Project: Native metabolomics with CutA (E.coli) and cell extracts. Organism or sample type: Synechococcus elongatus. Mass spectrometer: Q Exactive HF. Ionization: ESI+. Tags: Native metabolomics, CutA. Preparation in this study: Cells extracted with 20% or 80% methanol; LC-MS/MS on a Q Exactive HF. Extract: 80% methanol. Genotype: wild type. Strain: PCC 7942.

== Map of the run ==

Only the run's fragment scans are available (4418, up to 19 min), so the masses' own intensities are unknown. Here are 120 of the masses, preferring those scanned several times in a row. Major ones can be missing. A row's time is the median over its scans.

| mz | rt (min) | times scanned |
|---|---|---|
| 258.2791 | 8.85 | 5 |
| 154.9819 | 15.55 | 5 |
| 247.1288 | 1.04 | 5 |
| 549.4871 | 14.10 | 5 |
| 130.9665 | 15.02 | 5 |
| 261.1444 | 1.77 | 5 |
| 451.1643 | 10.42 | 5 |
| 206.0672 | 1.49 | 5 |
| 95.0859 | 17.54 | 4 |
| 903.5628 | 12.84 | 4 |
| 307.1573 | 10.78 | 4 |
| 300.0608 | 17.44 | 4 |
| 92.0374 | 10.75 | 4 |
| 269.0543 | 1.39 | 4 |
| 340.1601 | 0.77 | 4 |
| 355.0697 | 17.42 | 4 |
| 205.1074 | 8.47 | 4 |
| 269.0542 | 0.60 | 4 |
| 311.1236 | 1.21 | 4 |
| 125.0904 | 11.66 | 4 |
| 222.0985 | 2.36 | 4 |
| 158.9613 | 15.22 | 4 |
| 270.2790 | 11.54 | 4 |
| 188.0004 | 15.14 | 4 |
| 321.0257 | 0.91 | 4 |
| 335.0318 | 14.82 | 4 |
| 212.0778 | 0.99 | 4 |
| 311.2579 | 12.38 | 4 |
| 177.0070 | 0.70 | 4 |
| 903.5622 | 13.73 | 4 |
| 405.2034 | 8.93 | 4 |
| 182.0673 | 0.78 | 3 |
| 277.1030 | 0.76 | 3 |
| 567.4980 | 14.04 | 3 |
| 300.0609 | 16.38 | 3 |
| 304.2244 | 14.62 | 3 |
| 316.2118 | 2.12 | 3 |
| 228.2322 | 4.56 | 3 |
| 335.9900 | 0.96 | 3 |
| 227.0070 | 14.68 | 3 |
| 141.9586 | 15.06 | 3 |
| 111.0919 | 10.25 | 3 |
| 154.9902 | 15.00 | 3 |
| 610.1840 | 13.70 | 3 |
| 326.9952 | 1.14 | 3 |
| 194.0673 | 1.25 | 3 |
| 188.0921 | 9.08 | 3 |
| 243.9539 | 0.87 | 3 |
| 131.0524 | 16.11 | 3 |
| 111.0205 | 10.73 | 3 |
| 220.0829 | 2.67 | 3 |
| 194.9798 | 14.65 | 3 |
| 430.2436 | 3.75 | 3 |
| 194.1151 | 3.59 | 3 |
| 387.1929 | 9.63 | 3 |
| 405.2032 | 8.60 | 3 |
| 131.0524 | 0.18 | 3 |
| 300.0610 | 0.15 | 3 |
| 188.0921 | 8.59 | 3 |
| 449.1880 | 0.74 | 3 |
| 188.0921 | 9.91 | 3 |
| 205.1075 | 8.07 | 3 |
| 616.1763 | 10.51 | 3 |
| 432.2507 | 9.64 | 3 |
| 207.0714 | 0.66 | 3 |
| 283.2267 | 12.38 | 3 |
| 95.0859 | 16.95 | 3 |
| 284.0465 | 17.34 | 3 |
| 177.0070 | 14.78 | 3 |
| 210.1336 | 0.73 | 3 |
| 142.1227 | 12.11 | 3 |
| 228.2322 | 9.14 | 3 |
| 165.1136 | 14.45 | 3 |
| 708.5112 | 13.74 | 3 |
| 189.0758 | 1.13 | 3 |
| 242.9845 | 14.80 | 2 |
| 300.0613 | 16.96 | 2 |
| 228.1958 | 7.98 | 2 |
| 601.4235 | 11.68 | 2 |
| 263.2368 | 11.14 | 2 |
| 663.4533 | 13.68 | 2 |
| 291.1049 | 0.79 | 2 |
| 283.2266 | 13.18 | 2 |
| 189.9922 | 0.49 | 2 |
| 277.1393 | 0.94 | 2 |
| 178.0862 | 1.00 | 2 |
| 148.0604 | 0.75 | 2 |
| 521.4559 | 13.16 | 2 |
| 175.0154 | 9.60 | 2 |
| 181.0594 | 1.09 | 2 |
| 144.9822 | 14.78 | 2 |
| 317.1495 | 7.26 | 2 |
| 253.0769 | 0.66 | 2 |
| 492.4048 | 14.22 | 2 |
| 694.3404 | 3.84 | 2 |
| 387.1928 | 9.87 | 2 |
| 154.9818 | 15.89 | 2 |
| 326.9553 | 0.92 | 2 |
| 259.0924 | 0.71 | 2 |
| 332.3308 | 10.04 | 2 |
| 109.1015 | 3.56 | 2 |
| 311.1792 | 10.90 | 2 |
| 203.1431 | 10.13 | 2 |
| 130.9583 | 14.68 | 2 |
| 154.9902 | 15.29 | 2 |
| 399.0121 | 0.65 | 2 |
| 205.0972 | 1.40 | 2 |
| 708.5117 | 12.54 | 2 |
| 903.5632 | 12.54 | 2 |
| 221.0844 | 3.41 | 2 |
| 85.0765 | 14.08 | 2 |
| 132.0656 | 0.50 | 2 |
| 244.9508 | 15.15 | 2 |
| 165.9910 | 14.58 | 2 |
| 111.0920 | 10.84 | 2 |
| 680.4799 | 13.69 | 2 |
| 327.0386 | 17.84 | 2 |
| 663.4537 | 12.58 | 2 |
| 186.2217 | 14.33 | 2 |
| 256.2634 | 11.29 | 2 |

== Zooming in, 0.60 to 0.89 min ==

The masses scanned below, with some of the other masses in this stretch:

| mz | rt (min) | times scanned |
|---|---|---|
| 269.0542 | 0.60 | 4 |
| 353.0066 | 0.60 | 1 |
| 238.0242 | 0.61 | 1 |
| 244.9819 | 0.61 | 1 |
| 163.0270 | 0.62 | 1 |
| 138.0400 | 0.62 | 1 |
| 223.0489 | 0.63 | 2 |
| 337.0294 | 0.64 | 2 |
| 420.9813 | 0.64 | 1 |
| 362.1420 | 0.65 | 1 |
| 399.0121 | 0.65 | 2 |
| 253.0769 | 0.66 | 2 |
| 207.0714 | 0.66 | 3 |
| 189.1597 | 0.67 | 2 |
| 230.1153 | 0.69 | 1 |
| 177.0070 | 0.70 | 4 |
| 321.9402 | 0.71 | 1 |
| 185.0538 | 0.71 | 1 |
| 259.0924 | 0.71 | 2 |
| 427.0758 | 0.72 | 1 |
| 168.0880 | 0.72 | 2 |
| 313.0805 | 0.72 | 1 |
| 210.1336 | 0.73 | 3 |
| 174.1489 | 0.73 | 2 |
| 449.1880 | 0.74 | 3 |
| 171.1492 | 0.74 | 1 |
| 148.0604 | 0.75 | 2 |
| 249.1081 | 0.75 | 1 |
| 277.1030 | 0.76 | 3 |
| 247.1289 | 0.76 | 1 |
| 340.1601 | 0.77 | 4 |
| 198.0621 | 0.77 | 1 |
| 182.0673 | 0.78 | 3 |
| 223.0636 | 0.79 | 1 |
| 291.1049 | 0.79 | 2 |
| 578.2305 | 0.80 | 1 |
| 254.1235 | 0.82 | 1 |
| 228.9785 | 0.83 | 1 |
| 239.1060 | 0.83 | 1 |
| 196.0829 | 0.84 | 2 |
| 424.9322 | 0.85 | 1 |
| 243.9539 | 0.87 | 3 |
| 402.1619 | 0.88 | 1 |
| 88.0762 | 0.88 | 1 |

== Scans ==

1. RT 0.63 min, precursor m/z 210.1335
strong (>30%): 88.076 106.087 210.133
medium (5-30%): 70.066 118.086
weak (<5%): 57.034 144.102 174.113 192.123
The ion is C8H20NO5+. Likely class: Organonitrogen compounds.
Peaks: 210.133 C8H20NO5+ (precursor); 192.123 C8H18NO4+ (loss of H2O); 118.086 C5H12NO2+ (loss of C3H8O3); 106.087 C4H12NO2+; 88.076 C4H10NO+; 70.066 C4H8N+; 57.034 C3H5O+

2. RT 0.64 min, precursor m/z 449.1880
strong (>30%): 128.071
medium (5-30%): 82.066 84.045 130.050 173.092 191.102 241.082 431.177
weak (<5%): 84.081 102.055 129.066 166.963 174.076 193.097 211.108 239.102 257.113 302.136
Likely formula C17H28N4O10 ([M+H]+, ion C17H29N4O10+). Likely class: Carboxylic acids and derivatives.
Peaks: 241.082 C10H13N2O5+; 239.102 C11H15N2O4+; 191.102 C7H15N2O4+; 173.092 C7H13N2O3+; 130.050 C5H8NO3+; 128.071 C6H10NO2+; 102.055 C4H8NO2+; 84.045 C4H6NO+; 82.066 C5H8N+
Ranked candidates for C17H28N4O10 [M+H]+: NC(CCCC(NC(=O)CCC(NC(=O)C(N)CCC(=O)O)C(=O)O)C(=O)O)C(=O)O (in silico) 11%; NC(CCCC(NC(=O)CCC(NC(=O)CCC(N)C(=O)O)C(=O)O)C(=O)O)C(=O)O (in silico) 7%; other 82%

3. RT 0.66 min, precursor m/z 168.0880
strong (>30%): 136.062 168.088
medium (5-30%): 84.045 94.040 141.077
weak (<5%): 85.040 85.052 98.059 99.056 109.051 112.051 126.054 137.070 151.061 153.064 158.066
Likely formula C6H9N5O ([M+H]+, ion C6H10N5O+).
Peaks: 168.088 C6H10N5O+ (precursor); 141.077 C5H9N4O+ (loss of HCN); 136.062 C5H6N5+ (loss of CH4O); 94.040 C4H4N3+ (loss of C2H6N2O); 84.045 C4H6NO+ (loss of C2H4N4)
Ranked candidates for C6H9N5O [M+H]+: 6-methoxy-5,7-dihydro-4H-purin-2-amine, COC1=NC(N)=NC2N=CNC12 23%; 4-methoxy-8-methylidene-1H-1,3,5,7-tetrazocin-2-amine, C=C1N=CN=C(OC)N=C(N)N1 7%; 6-methoxy-1,4-dihydropyrrolo[2,3-d]imidazole-2,5-diamine, COc1c(N)[nH]c2nc(N)[nH]c12 3%; other 67%

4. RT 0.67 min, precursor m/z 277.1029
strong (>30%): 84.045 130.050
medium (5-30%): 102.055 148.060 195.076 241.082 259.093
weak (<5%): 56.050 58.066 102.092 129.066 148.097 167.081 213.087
Tentatively Glu-glu, NC(CCC(=O)O)C(=O)NC(CCC(=O)O)C(=O)O or a related isomer (C10H16N2O7, [M+H]+). Likely class: Carboxylic acids and derivatives.
Peaks: 259.093 C10H15N2O6+ (loss of H2O); 241.082 C10H13N2O5+ (loss of 2 H2O); 213.087 C9H13N2O4+ (loss of CH2O2 + H2O); 195.076 C9H11N2O3+; 148.060 C5H10NO4+; 130.050 C5H8NO3+; 102.055 C4H8NO2+; 84.045 C4H6NO+

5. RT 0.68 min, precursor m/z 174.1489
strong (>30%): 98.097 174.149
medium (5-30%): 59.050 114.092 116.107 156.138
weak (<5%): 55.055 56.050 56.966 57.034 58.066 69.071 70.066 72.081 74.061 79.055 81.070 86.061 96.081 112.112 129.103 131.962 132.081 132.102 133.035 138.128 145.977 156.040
The ion is C9H20NO2+.
Peaks: 174.149 C9H20NO2+ (precursor); 156.138 C9H18NO+ (loss of H2O); 138.128 C9H16N+ (loss of 2 H2O); 116.107 C6H14NO+ (loss of C3H6O); 114.092 C6H12NO+ (loss of C3H8O); 98.097 C6H12N+ (loss of C3H8O2); 96.081 C6H10N+; 86.061 C4H8NO+ (loss of C5H12O); 81.070 C6H9+; 72.081 C4H10N+; 70.066 C4H8N+; 69.071 C5H9+; 59.050 C3H7O+; 58.066 C3H8N+; 56.050 C3H6N+; 55.055 C4H7+

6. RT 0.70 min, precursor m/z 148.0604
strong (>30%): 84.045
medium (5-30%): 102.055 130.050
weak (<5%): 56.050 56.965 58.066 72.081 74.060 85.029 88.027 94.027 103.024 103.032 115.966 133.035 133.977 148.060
C5H9NO4, seen as [M+H]+. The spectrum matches glutamic acid, OC(=O)CCC(N)C(=O)O (MSI level 2). Class: Organic acids and derivatives > Carboxylic acids and derivatives.
Peaks: 148.060 C5H10NO4+ (precursor); 130.050 C5H8NO3+ (loss of H2O); 102.055 C4H8NO2+ (loss of CH2O2); 85.029 C4H5O2+ (loss of CH5NO2); 84.045 C4H6NO+ (loss of CH2O2 + H2O); 56.050 C3H6N+ (loss of C2H4O4)

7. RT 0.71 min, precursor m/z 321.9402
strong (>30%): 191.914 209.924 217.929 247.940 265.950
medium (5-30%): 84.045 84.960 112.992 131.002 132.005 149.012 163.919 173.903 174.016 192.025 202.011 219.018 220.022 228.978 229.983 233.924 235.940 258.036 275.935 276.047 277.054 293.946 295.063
Reads as inorganic or metal-containing ion.

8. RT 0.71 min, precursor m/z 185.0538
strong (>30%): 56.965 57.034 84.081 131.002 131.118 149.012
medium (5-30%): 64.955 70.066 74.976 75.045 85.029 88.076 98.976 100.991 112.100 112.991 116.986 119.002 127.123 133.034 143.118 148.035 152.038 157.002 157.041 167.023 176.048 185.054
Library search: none. Formula: undetermined. By mass alone: 88.076 C4H10NO+, 85.029 C4H5O2+, 75.045 C3H7O2+.

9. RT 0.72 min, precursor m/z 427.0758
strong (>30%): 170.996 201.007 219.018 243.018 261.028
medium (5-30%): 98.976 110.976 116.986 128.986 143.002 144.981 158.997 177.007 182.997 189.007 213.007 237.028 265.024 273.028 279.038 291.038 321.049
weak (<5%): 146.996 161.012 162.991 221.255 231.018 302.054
Reads as metal adduct ion.

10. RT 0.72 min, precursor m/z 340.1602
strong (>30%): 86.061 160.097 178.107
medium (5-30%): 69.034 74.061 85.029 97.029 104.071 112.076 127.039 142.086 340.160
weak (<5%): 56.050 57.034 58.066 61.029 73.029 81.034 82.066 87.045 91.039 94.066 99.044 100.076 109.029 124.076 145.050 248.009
Likely formula C13H25NO9 ([M+H]+, ion C13H26NO9+).
Peaks: 340.160 C13H26NO9+ (precursor); 178.107 C7H16NO4+; 160.097 C7H14NO3+; 145.050 C6H9O4+; 142.086 C7H12NO2+; 127.039 C6H7O3+; 112.076 C6H10NO+; 104.071 C4H10NO2+; 97.029 C5H5O2+; 86.061 C4H8NO+; 85.029 C4H5O2+; 74.061 C3H8NO+; 69.034 C4H5O+

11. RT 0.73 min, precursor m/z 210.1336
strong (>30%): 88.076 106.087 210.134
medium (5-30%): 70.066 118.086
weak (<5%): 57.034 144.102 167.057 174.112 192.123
The ion is C8H20NO5+. Likely class: Organonitrogen compounds.
Peaks: 210.134 C8H20NO5+ (precursor); 192.123 C8H18NO4+ (loss of H2O); 118.086 C5H12NO2+ (loss of C3H8O3); 106.087 C4H12NO2+; 88.076 C4H10NO+; 70.066 C4H8N+; 57.034 C3H5O+

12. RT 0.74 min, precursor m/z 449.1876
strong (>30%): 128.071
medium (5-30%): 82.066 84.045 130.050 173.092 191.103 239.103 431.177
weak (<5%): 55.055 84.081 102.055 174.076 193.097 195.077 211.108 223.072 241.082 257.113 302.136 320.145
Likely formula C17H28N4O10 ([M+H]+, ion C17H29N4O10+). Likely class: Carboxylic acids and derivatives.
Peaks: 431.177 C17H27N4O9+ (loss of H2O); 241.082 C10H13N2O5+; 239.103 C11H15N2O4+; 191.103 C7H15N2O4+; 173.092 C7H13N2O3+; 130.050 C5H8NO3+; 128.071 C6H10NO2+; 102.055 C4H8NO2+; 84.045 C4H6NO+; 82.066 C5H8N+
Ranked candidates for C17H28N4O10 [M+H]+: NC(CCCC(NC(=O)CCC(NC(=O)C(N)CCC(=O)O)C(=O)O)C(=O)O)C(=O)O (in silico) 11%; NC(CCCC(NC(=O)CCC(NC(=O)CCC(N)C(=O)O)C(=O)O)C(=O)O)C(=O)O (in silico) 7%; other 82%

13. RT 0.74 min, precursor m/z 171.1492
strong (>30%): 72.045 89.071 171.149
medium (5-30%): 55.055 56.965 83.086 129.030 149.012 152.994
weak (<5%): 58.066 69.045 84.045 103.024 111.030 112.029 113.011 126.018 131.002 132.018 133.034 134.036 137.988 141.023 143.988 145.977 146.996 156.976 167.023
Likely formula C9H18N2O ([M+H]+, ion C9H19N2O+).
Peaks: 171.149 C9H19N2O+ (precursor); 89.071 C3H9N2O+ (loss of C6H10); 83.086 C6H11+ (loss of C3H8N2O); 72.045 C3H6NO+ (loss of C6H13N); 55.055 C4H7+
Ranked candidates for C9H18N2O [M+H]+: 3-Cyclohexyl-1,1-dimethylurea, CN(C)C(=O)NC1CCCCC1 27%; other 73%

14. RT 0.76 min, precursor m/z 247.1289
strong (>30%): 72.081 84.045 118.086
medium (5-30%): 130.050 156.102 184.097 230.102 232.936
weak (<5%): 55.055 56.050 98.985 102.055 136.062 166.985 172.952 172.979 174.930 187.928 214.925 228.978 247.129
[M+H]+ of C10H18N2O5, probably gamma-glutamylvaline, CC(C)C(NC(=O)CCC(N)C(=O)O)C(=O)O. Likely class: Carboxylic acids and derivatives.
Peaks: 247.129 C10H19N2O5+ (precursor); 230.102 C10H16NO5+ (loss of NH3); 184.097 C9H14NO3+ (loss of CH5NO2); 156.102 C8H14NO2+ (loss of C2H5NO3); 130.050 C5H8NO3+; 118.086 C5H12NO2+; 84.045 C4H6NO+; 72.081 C4H10N+ valine immonium
Ranked candidates for C10H18N2O5 [M+H]+: gamma-glutamylvaline, CC(C)C(NC(=O)CCC(N)C(=O)O)C(=O)O 71%; 2-amino-5-[[(1S)-1-carboxybutyl]amino]-5-oxopentanoic acid, CCCC(NC(=O)CCC(N)C(=O)O)C(=O)O 4%; other 25%

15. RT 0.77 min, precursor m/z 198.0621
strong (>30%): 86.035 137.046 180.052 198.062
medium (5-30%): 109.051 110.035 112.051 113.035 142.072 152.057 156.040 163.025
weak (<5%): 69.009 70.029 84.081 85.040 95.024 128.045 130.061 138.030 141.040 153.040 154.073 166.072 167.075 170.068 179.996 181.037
Likely formula C6H7N5O3 ([M+H]+, ion C6H8N5O3+).
Peaks: 198.062 C6H8N5O3+ (precursor); 180.052 C6H6N5O2+ (loss of H2O); 156.040 C5H6N3O3+ (loss of CH2N2); 152.057 C5H6N5O+ (loss of CH2O2); 137.046 C5H5N4O+ (loss of CH3NO2); 113.035 C4H5N2O2+ (loss of C2H3N3O); 112.051 C4H6N3O+ (loss of C2H2N2O2); 110.035 C4H4N3O+ (loss of C2H4N2O2); 109.051 C4H5N4+ (loss of C2H3NO3)
Ranked candidates for C6H7N5O3 [M+H]+: CN1C(=O)NC2=NNC=NC2(O)C1=O 33%; 2-amino-4-hydroxy-9-methyl-1H-purine-6,8-dione, CN1C(=O)N=C2C(=O)NC(N)=NC21O 4%; other 63%

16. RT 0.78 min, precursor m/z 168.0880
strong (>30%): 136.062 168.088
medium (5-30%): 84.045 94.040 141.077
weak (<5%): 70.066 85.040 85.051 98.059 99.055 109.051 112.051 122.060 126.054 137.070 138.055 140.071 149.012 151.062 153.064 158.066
Likely formula C6H9N5O ([M+H]+, ion C6H10N5O+).
Peaks: 168.088 C6H10N5O+ (precursor); 141.077 C5H9N4O+ (loss of HCN); 136.062 C5H6N5+ (loss of CH4O); 94.040 C4H4N3+ (loss of C2H6N2O); 84.045 C4H6NO+ (loss of C2H4N4)
Ranked candidates for C6H9N5O [M+H]+: 6-methoxy-5,7-dihydro-4H-purin-2-amine, COC1=NC(N)=NC2N=CNC12 23%; 4-methoxy-8-methylidene-1H-1,3,5,7-tetrazocin-2-amine, C=C1N=CN=C(OC)N=C(N)N1 7%; 6-methoxy-1,4-dihydropyrrolo[2,3-d]imidazole-2,5-diamine, COc1c(N)[nH]c2nc(N)[nH]c12 3%; other 67%

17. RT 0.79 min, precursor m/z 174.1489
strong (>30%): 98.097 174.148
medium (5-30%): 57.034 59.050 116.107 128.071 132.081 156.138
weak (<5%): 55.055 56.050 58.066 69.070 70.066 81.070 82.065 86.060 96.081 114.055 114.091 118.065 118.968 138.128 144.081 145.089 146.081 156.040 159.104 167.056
The ion is C9H20NO2+.
Peaks: 174.148 C9H20NO2+ (precursor); 156.138 C9H18NO+ (loss of H2O); 138.128 C9H16N+ (loss of 2 H2O); 116.107 C6H14NO+ (loss of C3H6O); 114.091 C6H12NO+ (loss of C3H8O); 98.097 C6H12N+ (loss of C3H8O2); 96.081 C6H10N+; 86.060 C4H8NO+ (loss of C5H12O); 82.065 C5H8N+; 81.070 C6H9+; 70.066 C4H8N+; 69.070 C5H9+; 59.050 C3H7O+; 58.066 C3H8N+; 57.034 C3H5O+; 56.050 C3H6N+; 55.055 C4H7+

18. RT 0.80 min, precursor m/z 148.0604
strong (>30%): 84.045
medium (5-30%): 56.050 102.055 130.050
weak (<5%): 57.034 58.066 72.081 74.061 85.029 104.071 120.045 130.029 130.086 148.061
Neutral formula C5H9NO4 ([M+H]+); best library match glutamic acid, SMILES NC(CCC(=O)O)C(=O)O. Stereochemistry is not determined. Belongs to Carboxylic acids and derivatives.
Peaks: 148.061 C5H10NO4+ (precursor); 130.050 C5H8NO3+ (loss of H2O); 102.055 C4H8NO2+ (loss of CH2O2); 85.029 C4H5O2+ (loss of CH5NO2); 84.045 C4H6NO+ (loss of CH2O2 + H2O); 56.050 C3H6N+ (loss of C2H4O4)

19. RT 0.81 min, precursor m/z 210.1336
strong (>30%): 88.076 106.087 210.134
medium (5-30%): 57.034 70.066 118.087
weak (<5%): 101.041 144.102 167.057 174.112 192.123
The ion is C8H20NO5+. Likely class: Organonitrogen compounds.
Peaks: 210.134 C8H20NO5+ (precursor); 192.123 C8H18NO4+ (loss of H2O); 118.087 C5H12NO2+ (loss of C3H8O3); 106.087 C4H12NO2+; 88.076 C4H10NO+; 70.066 C4H8N+; 57.034 C3H5O+

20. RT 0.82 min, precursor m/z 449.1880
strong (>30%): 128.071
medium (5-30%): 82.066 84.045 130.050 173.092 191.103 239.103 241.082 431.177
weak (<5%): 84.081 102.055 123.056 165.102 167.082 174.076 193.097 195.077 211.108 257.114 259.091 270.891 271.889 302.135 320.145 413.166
Likely formula C17H28N4O10 ([M+H]+, ion C17H29N4O10+). Likely class: Carboxylic acids and derivatives.
Peaks: 431.177 C17H27N4O9+ (loss of H2O); 241.082 C10H13N2O5+; 239.103 C11H15N2O4+; 191.103 C7H15N2O4+; 173.092 C7H13N2O3+; 130.050 C5H8NO3+; 128.071 C6H10NO2+; 102.055 C4H8NO2+; 84.045 C4H6NO+; 82.066 C5H8N+
Ranked candidates for C17H28N4O10 [M+H]+: NC(CCCC(NC(=O)CCC(NC(=O)C(N)CCC(=O)O)C(=O)O)C(=O)O)C(=O)O (in silico) 11%; NC(CCCC(NC(=O)CCC(NC(=O)CCC(N)C(=O)O)C(=O)O)C(=O)O)C(=O)O (in silico) 7%; other 82%

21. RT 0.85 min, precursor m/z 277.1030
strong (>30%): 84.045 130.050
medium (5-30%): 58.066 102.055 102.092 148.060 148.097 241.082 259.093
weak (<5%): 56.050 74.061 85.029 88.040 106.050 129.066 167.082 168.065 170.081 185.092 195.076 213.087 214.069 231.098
Likely formula C10H16N2O7 ([M+H]+, ion C10H17N2O7+). Likely class: Carboxylic acids and derivatives.
Peaks: 259.093 C10H15N2O6+ (loss of H2O); 241.082 C10H13N2O5+ (loss of 2 H2O); 195.076 C9H11N2O3+; 148.097 C6H14NO3+; 148.060 C5H10NO4+; 130.050 C5H8NO3+; 102.092 C5H12NO+; 102.055 C4H8NO2+; 84.045 C4H6NO+; 58.066 C3H8N+
Ranked candidates for C10H16N2O7 [M+H]+: Glu-glu, NC(CCC(=O)O)C(=O)NC(CCC(=O)O)C(=O)O 63%; .gamma.-Glutamyl-L-glutamic Acid, NC(CCC(=O)NC(CCC(=O)O)C(=O)O)C(=O)O 7%; other 30%

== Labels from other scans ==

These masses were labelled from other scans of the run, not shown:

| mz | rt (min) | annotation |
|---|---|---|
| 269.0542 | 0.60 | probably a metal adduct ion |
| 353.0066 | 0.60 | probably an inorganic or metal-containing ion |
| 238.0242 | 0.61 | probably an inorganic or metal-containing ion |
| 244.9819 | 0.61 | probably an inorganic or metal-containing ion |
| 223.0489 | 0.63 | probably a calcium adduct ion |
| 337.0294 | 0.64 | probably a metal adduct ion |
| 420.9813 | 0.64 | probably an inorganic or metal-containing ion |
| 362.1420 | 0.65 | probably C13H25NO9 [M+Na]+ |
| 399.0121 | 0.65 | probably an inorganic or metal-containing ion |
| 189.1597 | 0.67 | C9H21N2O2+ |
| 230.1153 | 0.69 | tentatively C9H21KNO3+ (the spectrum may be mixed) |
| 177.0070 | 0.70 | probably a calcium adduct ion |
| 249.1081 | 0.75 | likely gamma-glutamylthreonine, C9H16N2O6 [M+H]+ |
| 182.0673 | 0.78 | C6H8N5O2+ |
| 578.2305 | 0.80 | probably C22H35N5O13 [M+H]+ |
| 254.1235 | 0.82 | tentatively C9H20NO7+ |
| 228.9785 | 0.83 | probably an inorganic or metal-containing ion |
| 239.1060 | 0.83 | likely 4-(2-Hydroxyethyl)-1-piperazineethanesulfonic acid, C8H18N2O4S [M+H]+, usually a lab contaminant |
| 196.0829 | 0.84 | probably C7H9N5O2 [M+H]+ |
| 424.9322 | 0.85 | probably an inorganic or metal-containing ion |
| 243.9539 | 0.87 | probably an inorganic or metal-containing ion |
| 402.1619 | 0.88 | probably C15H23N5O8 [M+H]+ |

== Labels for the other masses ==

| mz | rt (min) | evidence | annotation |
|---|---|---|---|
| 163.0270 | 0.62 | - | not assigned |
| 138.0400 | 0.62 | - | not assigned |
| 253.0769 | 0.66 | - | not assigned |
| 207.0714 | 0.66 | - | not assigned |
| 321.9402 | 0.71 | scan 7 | probably an inorganic or metal-containing ion |
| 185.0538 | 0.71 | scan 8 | not assigned |
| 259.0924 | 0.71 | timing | probably [M+H-H2O]+ of the molecule that gives 277.1030 (tentatively Glu-glu or an isomer) |
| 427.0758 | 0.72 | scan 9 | probably a metal adduct ion |
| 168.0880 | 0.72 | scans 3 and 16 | probably C6H9N5O [M+H]+ |
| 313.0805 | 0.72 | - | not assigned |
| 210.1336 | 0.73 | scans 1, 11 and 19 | C8H20NO5+ |
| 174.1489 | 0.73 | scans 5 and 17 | C9H20NO2+ |
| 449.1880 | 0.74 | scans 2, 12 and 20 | probably C17H28N4O10 [M+H]+ |
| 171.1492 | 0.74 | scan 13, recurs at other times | probably C9H18N2O [M+H]+ (perhaps background, or a peak's tail) |
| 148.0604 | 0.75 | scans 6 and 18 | putatively glutamic acid, C5H9NO4 [M+H]+ |
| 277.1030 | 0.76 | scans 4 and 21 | tentatively Glu-glu or an isomer, C10H16N2O7 [M+H]+ |
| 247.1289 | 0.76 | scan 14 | likely gamma-glutamylvaline, C10H18N2O5 [M+H]+ |
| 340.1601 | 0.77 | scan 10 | probably C13H25NO9 [M+H]+ |
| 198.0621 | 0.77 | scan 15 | probably C6H7N5O3 [M+H]+ |
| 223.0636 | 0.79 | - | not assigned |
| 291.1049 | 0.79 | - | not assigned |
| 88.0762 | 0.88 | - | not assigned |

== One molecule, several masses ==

- At 0.76 min, 2 masses probably come from one molecule, tentatively Glu-glu or an isomer (C10H16N2O7): 277.1030 [M+H]+ and 259.0924 [M+H-H2O]+.